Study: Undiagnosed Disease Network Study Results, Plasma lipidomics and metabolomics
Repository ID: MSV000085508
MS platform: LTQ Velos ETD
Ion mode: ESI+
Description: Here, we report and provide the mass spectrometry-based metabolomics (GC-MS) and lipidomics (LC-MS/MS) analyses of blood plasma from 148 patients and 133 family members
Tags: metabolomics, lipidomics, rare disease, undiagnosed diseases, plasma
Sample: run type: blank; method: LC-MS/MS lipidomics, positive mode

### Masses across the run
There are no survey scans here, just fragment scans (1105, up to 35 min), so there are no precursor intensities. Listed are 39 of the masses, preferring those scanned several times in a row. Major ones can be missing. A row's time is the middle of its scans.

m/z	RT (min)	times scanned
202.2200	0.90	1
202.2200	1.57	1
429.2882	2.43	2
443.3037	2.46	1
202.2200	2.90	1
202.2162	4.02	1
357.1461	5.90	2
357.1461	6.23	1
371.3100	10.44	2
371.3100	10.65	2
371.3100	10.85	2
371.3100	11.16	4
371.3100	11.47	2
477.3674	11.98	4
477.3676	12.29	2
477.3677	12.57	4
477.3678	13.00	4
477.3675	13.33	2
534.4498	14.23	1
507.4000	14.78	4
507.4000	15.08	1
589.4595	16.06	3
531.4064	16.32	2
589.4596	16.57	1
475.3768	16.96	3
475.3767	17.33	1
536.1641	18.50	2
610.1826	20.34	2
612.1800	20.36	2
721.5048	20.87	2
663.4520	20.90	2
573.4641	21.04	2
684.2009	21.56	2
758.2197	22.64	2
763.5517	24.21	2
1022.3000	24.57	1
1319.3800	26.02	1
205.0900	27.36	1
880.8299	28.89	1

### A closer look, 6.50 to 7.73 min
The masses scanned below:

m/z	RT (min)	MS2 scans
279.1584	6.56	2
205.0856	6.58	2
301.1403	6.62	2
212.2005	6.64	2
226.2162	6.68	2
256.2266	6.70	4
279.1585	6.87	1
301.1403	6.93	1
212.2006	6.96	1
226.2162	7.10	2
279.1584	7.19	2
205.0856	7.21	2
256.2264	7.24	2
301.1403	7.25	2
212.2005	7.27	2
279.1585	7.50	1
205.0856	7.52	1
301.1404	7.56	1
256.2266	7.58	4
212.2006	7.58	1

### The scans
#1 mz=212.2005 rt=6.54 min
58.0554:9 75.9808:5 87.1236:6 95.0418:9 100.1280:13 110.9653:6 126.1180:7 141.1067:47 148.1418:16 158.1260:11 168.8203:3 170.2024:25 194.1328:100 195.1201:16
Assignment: Best ion formula, uncertain: C13H26NO+. Some main peaks are unassigned, so the spectrum may be mixed.

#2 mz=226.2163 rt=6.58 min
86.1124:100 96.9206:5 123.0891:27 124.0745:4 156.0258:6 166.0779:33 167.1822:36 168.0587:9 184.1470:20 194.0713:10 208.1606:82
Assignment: Best ion formula, uncertain: C14H28NO+. A better scan would help confirm this. Some main peaks are unassigned, so the spectrum may be mixed.

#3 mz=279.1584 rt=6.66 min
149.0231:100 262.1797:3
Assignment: C16H23O4+; most likely C16H22O4 as [M+H]+. No structure assigned. Estimated probability 0.83. Class: Benzene and substituted derivatives.
Possible structures for C16H22O4 [M+H]+ (probability):
  Octyl hydrogen phthalate, CCCCCCCCOC(=O)c1ccccc1C(=O)O 25%
  Diisobutyl phthalate, CC(C)COC(=O)c1ccccc1C(=O)OCC(C)C 6%
  Dibutyl phthalate, CCCCOC(=O)c1ccccc1C(=O)OCCCC 5%
  not listed 64%
Peak formulas, by exact mass:
  m/z 149.0231 C8H5O3+

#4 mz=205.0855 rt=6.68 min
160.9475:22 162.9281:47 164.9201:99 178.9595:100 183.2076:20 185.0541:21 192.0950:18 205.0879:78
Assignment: Reads as inorganic or metal-containing ion. Estimated probability 0.80.

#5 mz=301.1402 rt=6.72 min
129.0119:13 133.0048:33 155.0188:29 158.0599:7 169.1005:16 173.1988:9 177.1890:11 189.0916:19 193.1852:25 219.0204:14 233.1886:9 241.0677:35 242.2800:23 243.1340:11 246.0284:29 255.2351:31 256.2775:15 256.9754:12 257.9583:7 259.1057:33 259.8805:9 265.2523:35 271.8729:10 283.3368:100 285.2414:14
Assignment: The ion is C16H22NaO4+. This ion alone may not settle the call. Some main peaks are unassigned, so the spectrum may be mixed.

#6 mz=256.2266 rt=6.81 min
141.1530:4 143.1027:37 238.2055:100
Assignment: Best ion formula, uncertain: C15H30NO2+. A better scan would help confirm this. Some main peaks are unassigned, so the spectrum may be mixed.

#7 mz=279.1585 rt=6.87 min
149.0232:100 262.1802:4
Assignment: C16H23O4+; most likely C16H22O4 as [M+H]+. No structure assigned. Estimated probability 0.81. Class: Benzene and substituted derivatives.
Possible structures for C16H22O4 [M+H]+ (probability):
  Octyl hydrogen phthalate, CCCCCCCCOC(=O)c1ccccc1C(=O)O 25%
  Diisobutyl phthalate, CC(C)COC(=O)c1ccccc1C(=O)OCC(C)C 6%
  Dibutyl phthalate, CCCCOC(=O)c1ccccc1C(=O)OCCCC 6%
  not listed 63%
Peak formulas, by exact mass:
  m/z 149.0232 C8H5O3+

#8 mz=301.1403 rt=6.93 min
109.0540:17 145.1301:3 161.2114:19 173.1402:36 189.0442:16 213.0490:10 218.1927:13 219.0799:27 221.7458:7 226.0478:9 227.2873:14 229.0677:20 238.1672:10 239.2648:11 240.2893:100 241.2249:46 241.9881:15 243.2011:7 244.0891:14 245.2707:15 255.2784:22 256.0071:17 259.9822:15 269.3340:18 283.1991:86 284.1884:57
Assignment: The ion is C16H22NaO4+. This ion alone may not settle the call. Some main peaks are unassigned, so the spectrum may be mixed.

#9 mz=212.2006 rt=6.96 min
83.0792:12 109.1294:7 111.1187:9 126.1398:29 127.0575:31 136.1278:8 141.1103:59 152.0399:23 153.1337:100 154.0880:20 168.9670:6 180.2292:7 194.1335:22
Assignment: Best ion formula, uncertain: C13H26NO+. A better scan would help confirm this. Some main peaks are unassigned, so the spectrum may be mixed.

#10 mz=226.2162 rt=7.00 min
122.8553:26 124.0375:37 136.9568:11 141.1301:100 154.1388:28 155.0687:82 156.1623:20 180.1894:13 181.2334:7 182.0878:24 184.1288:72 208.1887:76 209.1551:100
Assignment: Best ion formula, uncertain: C14H28NO+. A better scan would help confirm this. Some main peaks are unassigned, so the spectrum may be mixed.

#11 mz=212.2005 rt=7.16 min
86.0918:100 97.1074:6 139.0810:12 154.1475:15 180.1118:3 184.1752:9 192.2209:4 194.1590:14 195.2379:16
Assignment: Best ion formula, uncertain: C13H26NO+. Some main peaks are unassigned, so the spectrum may be mixed.

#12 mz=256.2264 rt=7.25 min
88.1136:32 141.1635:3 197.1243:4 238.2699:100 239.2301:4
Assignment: Best ion formula, uncertain: C15H30NO2+. Some main peaks are unassigned, so the spectrum may be mixed.

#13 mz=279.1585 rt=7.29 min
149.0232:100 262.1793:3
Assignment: C16H23O4+; most likely C16H22O4 as [M+H]+. No structure assigned. Estimated probability 0.98. Class: Benzene and substituted derivatives.
Peak formulas, by exact mass:
  m/z 149.0232 C8H5O3+

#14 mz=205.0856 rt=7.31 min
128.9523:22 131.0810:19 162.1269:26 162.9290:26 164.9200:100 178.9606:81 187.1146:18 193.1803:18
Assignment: Reads as inorganic or metal-containing ion. Estimated probability 0.80.

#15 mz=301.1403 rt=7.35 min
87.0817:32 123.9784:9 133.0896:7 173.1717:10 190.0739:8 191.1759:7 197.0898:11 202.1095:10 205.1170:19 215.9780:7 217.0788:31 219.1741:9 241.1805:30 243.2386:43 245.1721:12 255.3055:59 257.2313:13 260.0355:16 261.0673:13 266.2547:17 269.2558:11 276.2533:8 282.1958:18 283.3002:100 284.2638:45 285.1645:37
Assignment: The ion is C16H22NaO4+. This ion alone may not settle the call. Some main peaks are unassigned, so the spectrum may be mixed.

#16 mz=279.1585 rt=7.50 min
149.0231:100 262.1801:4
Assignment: C16H23O4+; most likely C16H22O4 as [M+H]+. No structure assigned. Estimated probability 0.98. Class: Benzene and substituted derivatives.
Peak formulas, by exact mass:
  m/z 149.0231 C8H5O3+

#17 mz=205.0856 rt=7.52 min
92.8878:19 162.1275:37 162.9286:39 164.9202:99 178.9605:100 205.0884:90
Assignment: Best ion formula, uncertain: C12H13O3+. A better scan would help confirm this.

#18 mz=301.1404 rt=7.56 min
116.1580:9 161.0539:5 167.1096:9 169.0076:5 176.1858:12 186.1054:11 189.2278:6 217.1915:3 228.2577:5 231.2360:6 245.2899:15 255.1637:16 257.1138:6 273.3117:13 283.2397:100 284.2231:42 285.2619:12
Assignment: The ion is C16H22NaO4+. This ion alone may not settle the call. Some main peaks are unassigned, so the spectrum may be mixed.

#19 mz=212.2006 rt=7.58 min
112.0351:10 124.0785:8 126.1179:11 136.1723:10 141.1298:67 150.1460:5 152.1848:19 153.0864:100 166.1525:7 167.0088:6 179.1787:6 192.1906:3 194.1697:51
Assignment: Best ion formula, uncertain: C13H26NO+. A better scan would help confirm this. Some main peaks are unassigned, so the spectrum may be mixed.

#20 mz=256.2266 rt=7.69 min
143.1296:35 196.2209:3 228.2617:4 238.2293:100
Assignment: Best ion formula, uncertain: C15H30NO2+. Some main peaks are unassigned, so the spectrum may be mixed.

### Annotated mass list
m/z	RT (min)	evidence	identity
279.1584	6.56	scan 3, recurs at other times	probably C16H22O4 [M+H]+ (perhaps background, or a peak's tail)
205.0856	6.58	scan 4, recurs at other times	probably an inorganic or metal-containing ion (perhaps background, or a peak's tail)
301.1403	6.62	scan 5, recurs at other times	probably C16H22NaO4+ (the spectrum may be mixed) (perhaps background, or a peak's tail)
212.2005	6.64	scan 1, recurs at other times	tentatively C13H26NO+ (the spectrum may be mixed) (perhaps background, or a peak's tail)
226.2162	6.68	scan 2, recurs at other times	tentatively C14H28NO+ (the spectrum may be mixed) (perhaps background, or a peak's tail)
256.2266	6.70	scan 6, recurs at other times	tentatively C15H30NO2+ (the spectrum may be mixed) (perhaps background, or a peak's tail)
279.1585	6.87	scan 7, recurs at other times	probably C16H22O4 [M+H]+ (perhaps background, or a peak's tail)
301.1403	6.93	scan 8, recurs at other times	probably C16H22NaO4+ (the spectrum may be mixed) (perhaps background, or a peak's tail)
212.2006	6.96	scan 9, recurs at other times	tentatively C13H26NO+ (the spectrum may be mixed) (perhaps background, or a peak's tail)
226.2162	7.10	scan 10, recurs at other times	tentatively C14H28NO+ (the spectrum may be mixed) (perhaps background, or a peak's tail)
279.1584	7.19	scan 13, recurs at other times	probably C16H22O4 [M+H]+ (perhaps background, or a peak's tail)
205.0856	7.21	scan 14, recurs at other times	probably an inorganic or metal-containing ion (perhaps background, or a peak's tail)
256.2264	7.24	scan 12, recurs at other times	tentatively C15H30NO2+ (the spectrum may be mixed) (perhaps background, or a peak's tail)
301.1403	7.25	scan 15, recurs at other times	probably C16H22NaO4+ (the spectrum may be mixed) (perhaps background, or a peak's tail)
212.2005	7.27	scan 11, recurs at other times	tentatively C13H26NO+ (the spectrum may be mixed) (perhaps background, or a peak's tail)
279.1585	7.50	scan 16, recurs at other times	probably C16H22O4 [M+H]+ (perhaps background, or a peak's tail)
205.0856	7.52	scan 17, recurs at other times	tentatively C12H13O3+ (perhaps background, or a peak's tail)
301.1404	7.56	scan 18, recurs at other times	probably C16H22NaO4+ (the spectrum may be mixed) (perhaps background, or a peak's tail)
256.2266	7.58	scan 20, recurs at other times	tentatively C15H30NO2+ (the spectrum may be mixed) (perhaps background, or a peak's tail)
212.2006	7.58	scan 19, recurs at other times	tentatively C13H26NO+ (the spectrum may be mixed) (perhaps background, or a peak's tail)